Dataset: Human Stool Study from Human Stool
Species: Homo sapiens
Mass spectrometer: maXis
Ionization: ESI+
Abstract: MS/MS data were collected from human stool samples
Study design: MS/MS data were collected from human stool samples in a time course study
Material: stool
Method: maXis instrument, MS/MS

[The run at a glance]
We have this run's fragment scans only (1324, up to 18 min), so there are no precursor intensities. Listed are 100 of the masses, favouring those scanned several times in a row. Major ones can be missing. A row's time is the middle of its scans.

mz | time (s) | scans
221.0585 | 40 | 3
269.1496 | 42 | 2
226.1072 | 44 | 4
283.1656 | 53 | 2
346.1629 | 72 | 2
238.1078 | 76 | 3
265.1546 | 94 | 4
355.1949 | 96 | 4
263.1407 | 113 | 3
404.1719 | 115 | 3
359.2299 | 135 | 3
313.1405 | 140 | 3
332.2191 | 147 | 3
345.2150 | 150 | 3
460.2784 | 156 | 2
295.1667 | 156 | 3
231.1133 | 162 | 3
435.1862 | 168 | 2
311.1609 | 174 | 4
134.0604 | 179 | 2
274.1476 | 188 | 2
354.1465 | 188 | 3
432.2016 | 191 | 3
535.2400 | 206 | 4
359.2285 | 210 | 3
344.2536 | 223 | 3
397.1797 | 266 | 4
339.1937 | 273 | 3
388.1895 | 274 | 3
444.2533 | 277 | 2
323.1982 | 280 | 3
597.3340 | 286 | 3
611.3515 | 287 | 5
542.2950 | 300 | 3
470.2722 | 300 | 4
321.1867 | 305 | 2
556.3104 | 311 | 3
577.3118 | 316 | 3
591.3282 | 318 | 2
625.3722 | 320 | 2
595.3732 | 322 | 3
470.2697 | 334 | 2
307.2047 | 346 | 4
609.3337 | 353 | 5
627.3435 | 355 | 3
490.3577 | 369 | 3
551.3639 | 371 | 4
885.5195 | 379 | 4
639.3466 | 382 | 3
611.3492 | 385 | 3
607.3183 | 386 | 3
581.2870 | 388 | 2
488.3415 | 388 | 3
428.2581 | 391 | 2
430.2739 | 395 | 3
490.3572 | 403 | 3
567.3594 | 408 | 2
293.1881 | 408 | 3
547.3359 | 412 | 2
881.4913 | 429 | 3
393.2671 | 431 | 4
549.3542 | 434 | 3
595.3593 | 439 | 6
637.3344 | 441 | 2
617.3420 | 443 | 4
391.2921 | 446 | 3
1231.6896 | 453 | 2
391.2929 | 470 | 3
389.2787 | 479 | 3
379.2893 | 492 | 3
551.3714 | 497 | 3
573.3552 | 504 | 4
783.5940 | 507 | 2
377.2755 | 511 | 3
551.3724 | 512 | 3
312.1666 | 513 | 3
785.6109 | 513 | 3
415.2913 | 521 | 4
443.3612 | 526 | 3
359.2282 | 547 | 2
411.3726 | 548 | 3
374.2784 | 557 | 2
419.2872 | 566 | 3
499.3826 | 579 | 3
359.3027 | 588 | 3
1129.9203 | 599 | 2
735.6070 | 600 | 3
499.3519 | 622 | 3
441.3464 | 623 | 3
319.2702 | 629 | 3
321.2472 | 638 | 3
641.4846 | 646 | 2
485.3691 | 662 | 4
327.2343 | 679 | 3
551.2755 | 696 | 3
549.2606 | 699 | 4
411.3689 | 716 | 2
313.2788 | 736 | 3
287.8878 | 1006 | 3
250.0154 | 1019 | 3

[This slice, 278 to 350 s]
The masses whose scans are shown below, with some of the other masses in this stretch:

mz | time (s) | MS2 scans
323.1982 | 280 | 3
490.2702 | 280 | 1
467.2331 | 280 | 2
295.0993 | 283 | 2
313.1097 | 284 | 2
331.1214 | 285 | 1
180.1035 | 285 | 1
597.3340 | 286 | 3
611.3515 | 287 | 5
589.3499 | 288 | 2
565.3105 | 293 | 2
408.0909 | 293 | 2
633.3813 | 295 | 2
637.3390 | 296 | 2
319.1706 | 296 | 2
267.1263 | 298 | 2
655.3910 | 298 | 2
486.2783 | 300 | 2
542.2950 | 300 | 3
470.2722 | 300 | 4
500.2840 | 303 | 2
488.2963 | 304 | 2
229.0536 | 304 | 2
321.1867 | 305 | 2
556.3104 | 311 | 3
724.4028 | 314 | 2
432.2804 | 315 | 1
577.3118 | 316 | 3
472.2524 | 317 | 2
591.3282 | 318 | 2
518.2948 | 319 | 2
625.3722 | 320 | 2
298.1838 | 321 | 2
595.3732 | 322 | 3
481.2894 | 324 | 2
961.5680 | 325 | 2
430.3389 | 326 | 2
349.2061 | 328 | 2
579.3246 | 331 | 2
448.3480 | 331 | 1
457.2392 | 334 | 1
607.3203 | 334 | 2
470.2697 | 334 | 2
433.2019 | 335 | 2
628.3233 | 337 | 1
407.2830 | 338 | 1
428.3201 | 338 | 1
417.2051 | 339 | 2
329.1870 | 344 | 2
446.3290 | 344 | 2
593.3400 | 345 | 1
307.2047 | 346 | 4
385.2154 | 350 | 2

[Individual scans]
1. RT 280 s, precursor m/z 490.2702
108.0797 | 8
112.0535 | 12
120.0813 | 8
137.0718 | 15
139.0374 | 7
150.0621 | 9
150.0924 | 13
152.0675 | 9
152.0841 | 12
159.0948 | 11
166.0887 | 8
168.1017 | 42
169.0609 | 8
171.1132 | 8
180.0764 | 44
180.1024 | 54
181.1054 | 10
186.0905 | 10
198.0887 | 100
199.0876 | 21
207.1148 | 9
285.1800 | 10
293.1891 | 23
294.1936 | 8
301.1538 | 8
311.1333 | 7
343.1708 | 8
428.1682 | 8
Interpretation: Tentative formulas, best first: C27H41NO5P+, score 0.12. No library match.

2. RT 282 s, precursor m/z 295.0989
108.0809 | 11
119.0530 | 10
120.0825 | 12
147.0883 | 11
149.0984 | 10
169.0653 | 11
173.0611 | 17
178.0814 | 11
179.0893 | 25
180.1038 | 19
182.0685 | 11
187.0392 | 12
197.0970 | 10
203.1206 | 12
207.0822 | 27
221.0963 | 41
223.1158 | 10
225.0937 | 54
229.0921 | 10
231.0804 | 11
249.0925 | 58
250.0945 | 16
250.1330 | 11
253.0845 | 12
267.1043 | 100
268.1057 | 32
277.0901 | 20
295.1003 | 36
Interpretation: Precursor loses H2O to 277.0901, CO to 267.1043, CH2O2 to 249.0925. No formula scored well. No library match.

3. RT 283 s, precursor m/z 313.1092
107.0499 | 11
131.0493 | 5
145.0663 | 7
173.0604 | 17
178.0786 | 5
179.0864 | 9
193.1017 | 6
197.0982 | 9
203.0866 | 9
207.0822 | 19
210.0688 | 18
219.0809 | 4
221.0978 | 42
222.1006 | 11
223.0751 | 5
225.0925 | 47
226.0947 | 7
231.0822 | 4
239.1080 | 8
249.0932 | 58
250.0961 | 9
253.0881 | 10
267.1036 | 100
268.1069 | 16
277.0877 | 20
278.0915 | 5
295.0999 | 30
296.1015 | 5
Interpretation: Precursor loses H2O to 295.0999, 2 H2O to 277.0877, CH2O2 to 267.1036, CH2O2 + H2O to 249.0932. Fragment formulas: 267.1036 C17H15O3+, 249.0932 C17H13O2+, 225.0925 C15H13O2+, 221.0978 C16H13O+. C18H17O5+; most likely C18H16O5 as [M+H]+. No structure assigned.

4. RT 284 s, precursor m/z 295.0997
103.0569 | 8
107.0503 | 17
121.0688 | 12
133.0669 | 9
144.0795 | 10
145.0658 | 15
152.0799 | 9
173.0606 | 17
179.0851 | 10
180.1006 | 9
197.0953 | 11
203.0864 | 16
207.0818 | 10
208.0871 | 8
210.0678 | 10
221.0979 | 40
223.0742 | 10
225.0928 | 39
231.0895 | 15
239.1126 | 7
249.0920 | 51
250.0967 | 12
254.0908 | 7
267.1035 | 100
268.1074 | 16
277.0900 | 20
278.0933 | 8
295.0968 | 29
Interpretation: Comes out with scan 3, and together they fit one molecule, C18H16O5, as [M+H]+ there and [M+H-H2O]+ here. That would make the ion C18H15O4+.

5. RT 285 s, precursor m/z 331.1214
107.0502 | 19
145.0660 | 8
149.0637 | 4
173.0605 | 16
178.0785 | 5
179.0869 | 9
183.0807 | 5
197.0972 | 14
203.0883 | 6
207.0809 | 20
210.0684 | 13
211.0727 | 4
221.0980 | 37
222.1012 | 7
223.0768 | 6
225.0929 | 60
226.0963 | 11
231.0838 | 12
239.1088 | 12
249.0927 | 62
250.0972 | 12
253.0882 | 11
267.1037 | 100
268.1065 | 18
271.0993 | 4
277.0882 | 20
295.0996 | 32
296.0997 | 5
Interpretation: Precursor loses 2 H2O to 295.0996, 3 H2O to 277.0882, CH2O2 + H2O to 267.1037. Ion formula probably C18H19O6+. Another ion of the same compound would help confirm this.

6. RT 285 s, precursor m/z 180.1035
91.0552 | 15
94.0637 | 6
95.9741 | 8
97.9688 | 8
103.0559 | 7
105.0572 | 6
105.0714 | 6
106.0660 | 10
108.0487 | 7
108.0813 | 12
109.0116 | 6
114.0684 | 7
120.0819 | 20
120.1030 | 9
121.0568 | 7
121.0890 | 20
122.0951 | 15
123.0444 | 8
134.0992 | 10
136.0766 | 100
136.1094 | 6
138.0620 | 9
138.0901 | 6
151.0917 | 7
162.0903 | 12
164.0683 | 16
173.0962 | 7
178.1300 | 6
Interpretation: Precursor loses CH2O2 to 134.0992, C2H4O2 to 120.0819. Assigned ions: 136.0766 C8H10NO+, 122.0951 C8H12N+, 120.0819 C8H10N+. C10H14NO2+; most likely C10H13NO2 as [M+H]+. No structure assigned.

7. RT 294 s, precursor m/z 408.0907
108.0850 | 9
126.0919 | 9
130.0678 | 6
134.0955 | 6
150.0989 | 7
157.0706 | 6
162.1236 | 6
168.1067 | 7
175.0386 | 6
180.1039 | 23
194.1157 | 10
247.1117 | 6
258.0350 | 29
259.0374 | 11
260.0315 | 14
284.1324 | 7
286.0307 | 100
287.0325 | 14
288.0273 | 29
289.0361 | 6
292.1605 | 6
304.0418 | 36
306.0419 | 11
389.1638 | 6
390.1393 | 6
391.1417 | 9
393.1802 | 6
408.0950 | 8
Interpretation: No formula scored well. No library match.

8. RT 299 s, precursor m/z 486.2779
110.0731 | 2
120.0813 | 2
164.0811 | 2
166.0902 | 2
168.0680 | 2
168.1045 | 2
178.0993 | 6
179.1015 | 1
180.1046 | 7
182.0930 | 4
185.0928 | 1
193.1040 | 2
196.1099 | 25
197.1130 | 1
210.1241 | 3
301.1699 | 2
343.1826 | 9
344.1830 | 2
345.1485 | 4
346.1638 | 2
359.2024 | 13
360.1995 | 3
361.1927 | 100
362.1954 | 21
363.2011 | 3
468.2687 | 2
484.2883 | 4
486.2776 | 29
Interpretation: Tentative formulas, best first: C27H40N3O3S+, score 0.16. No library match.

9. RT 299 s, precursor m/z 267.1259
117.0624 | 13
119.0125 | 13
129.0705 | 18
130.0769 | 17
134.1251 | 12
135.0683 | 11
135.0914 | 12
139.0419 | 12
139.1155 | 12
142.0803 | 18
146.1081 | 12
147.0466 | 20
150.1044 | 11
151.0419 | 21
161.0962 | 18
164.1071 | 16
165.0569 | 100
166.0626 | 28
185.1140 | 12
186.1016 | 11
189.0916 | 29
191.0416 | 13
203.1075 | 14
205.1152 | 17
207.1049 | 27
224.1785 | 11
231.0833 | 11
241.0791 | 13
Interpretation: Precursor loses C2H4O2 to 207.1049. No formula scored well. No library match.

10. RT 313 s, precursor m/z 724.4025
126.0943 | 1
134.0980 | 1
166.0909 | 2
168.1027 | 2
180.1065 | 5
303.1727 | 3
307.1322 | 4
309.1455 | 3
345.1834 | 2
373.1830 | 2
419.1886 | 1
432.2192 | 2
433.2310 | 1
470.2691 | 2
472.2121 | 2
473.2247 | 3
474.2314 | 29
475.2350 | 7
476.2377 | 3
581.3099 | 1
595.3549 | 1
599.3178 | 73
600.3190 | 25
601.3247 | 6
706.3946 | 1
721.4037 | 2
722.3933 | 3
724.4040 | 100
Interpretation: Tentative formulas, best first: C34H63NO13P+, score 0.51. Top candidate: [M+H]+ of C34H62NO13P. Under C34H63NO13P+: assigned product ions: 599.3178 C27H52O12P+, 474.2314 C22H36NO10+. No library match.

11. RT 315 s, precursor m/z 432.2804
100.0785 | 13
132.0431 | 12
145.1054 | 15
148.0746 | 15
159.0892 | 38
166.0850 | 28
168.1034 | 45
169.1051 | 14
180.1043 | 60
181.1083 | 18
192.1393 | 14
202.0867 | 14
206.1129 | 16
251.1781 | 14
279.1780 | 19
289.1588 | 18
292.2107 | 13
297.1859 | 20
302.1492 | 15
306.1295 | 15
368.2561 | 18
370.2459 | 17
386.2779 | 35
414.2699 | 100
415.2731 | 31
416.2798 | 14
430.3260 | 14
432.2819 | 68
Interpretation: Precursor loses H2O to 414.2699, CH2O2 to 386.2779. No formula scored well. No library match.

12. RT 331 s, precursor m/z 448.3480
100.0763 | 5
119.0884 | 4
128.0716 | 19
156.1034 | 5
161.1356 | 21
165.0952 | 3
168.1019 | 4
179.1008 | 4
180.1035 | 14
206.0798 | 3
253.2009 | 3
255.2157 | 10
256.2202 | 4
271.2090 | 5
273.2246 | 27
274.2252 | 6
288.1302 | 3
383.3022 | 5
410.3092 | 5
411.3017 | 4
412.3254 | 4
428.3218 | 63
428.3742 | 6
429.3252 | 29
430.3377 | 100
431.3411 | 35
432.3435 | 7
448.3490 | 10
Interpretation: Precursor loses H2O to 430.3377. Assigned ions: 273.2246 C19H29O+, 156.1034 C8H14NO2+, 128.0716 C6H10NO2+, 100.0763 C5H10NO+. The ion is C27H46NO4+.

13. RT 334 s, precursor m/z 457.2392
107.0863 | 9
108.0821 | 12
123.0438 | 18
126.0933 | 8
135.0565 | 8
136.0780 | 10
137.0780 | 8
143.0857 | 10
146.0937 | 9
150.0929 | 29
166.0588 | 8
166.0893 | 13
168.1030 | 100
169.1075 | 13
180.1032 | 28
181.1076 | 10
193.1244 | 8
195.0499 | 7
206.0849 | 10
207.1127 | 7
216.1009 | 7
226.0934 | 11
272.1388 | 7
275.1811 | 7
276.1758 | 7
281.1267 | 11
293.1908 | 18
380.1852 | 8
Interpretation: Small ions: 126.0933 C7H12NO+, 108.0821 C7H10N+, 107.0863 C8H11+. No formula scored well. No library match.

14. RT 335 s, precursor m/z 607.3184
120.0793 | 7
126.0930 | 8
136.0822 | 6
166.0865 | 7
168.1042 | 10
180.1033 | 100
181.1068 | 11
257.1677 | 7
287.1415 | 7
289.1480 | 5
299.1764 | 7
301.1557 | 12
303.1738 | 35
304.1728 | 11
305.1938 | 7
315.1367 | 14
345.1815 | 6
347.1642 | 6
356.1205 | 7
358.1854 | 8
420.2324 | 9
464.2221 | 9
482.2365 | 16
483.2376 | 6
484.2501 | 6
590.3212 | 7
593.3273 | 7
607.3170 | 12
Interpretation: C33H43N4O7+; most likely C33H42N4O7 as [M+H]+. No structure assigned. Likely class: Tetrapyrroles and derivatives. This scan alone may not settle the call.

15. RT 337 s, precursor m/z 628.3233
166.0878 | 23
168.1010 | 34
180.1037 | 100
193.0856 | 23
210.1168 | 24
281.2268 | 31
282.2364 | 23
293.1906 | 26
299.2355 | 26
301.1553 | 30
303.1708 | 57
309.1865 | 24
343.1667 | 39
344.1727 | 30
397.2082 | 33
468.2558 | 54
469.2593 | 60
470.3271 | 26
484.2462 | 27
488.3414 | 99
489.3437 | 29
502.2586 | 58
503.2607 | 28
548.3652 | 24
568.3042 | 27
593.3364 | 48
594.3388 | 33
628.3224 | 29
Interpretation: Precursor loses H2S to 594.3388, C2H4O2 to 568.3042. No formula scored well. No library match.

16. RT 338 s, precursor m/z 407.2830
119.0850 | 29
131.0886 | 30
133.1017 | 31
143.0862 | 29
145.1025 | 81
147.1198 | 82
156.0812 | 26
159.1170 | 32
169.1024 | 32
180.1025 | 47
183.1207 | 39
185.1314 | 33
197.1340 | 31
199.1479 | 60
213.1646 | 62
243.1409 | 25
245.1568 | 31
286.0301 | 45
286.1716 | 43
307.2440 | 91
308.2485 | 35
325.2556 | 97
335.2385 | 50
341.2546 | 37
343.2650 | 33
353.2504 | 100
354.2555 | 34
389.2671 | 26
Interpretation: Assigned product ions: 353.2504 C24H33O2+, 325.2556 C23H33O+, 307.2440 C23H31+. [M+H]+ of C24H38O5. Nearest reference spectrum 3-alpha-7-beta-12-keto, CC(CCC(=O)O)C1CCC2C3C(O)CC4CC(O)CCC4(C)C3CC(=O)C12C; the fit is partial, so an isomer is as likely. Compound class: Lipids and lipid-like molecules / Steroids and steroid derivatives.

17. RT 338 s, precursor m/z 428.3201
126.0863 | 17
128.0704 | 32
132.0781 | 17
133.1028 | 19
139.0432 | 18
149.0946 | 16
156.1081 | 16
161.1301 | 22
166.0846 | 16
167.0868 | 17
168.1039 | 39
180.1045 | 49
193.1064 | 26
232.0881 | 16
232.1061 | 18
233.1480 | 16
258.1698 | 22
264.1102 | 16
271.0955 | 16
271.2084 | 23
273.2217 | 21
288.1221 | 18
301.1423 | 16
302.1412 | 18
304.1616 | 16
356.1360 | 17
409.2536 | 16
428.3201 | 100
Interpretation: Ion formula probably C27H42NO3+. Another ion of the same compound would help confirm this. Some main peaks are unassigned, so the spectrum may be mixed.

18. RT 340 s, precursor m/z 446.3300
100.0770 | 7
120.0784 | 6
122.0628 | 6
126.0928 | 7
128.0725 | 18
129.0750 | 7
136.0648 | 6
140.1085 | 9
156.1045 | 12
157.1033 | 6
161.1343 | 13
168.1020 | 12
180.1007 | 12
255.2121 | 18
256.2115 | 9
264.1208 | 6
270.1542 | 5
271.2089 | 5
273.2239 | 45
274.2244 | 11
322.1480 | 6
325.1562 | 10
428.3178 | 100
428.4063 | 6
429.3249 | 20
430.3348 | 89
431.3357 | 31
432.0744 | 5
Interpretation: The ion is C27H44NO4+. Likely class: Steroids and steroid derivatives.

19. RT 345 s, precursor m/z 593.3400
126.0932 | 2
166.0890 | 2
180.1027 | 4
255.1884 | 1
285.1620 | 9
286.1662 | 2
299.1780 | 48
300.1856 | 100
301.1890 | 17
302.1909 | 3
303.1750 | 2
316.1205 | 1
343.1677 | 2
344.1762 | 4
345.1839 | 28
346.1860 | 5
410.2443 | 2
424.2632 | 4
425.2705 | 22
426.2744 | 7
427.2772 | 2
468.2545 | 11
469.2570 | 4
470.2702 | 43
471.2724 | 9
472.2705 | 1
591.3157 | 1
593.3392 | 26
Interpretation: C33H45N4O6+; most likely C33H44N4O6 as [M+H]+. No structure assigned. Likely class: Tetrapyrroles and derivatives.
Possible structures for C33H44N4O6 [M+H]+ (probability): Urobilinogen, CCC1=C(C)C(Cc2[nH]c(Cc3[nH]c(CC4NC(=O)C(C)=C4CC)c(C)c3CCC(=O)O)c(CCC(=O)O)c2C)NC1=O, p=0.49 | CCC=C(C)C(Cc1[nH]c(C=C2N=C(CC3NC(=O)C(C)=C3CC)C(C)=C2CCC(=O)O)c(CCC(=O)O)c1C)NC=O, p=0.04 | other, p=0.47

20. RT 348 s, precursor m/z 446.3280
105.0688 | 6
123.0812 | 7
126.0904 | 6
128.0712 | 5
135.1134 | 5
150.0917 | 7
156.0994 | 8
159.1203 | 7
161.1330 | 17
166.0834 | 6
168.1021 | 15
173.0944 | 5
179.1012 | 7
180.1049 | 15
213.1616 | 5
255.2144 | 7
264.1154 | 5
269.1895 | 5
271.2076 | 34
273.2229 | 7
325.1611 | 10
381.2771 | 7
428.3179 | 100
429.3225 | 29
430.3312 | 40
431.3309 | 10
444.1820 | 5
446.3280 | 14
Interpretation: Fragments: 428.3179 C27H42NO3+, 273.2229 C19H29O+, 271.2076 C19H27O+, 168.1021 C9H14NO2+, 161.1330 C12H17+, 150.0917 C9H12NO+. The ion is C27H44NO4+. Likely class: Steroids and steroid derivatives.

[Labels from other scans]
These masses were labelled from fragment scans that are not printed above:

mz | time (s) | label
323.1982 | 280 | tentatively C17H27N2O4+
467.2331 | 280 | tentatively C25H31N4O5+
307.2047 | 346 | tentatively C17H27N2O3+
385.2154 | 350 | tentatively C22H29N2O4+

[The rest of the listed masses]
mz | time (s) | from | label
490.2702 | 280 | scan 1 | unassigned
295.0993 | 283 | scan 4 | C18H15O4+
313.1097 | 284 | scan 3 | probably C18H16O5 [M+H]+
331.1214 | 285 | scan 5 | tentatively C18H19O6+
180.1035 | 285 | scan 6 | probably C10H13NO2 [M+H]+
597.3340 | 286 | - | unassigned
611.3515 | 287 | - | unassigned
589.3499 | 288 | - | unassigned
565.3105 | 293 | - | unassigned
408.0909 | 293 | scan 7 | unassigned
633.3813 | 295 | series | probably a PEG-type polymer or detergent, in a series 44.026 Da apart in neutral mass
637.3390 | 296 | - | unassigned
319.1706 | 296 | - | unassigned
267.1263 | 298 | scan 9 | unassigned
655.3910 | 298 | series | probably a PEG-type polymer or detergent, in a series 44.026 Da apart in neutral mass
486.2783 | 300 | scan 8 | unassigned
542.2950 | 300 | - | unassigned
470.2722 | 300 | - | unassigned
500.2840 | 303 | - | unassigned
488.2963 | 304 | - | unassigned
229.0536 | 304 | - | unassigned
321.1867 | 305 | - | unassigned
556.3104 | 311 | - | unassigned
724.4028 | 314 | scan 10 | unassigned
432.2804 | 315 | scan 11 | unassigned
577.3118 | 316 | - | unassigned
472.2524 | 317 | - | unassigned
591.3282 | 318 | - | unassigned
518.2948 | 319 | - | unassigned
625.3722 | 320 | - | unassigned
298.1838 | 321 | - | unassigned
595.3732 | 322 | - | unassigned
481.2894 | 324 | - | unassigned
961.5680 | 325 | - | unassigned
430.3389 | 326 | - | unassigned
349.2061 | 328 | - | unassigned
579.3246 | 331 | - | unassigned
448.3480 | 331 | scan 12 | probably C27H46NO4+
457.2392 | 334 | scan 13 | unassigned
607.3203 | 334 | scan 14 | probably C33H42N4O7 [M+H]+
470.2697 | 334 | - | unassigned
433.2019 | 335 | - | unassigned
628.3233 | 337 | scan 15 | unassigned
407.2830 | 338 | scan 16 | tentatively 3-alpha-7-beta-12-keto or an isomer, C24H38O5 [M+H]+
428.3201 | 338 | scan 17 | tentatively C27H42NO3+ (the spectrum may be mixed)
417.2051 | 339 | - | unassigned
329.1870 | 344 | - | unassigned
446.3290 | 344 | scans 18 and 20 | C27H44NO4+
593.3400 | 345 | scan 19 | probably C33H44N4O6 [M+H]+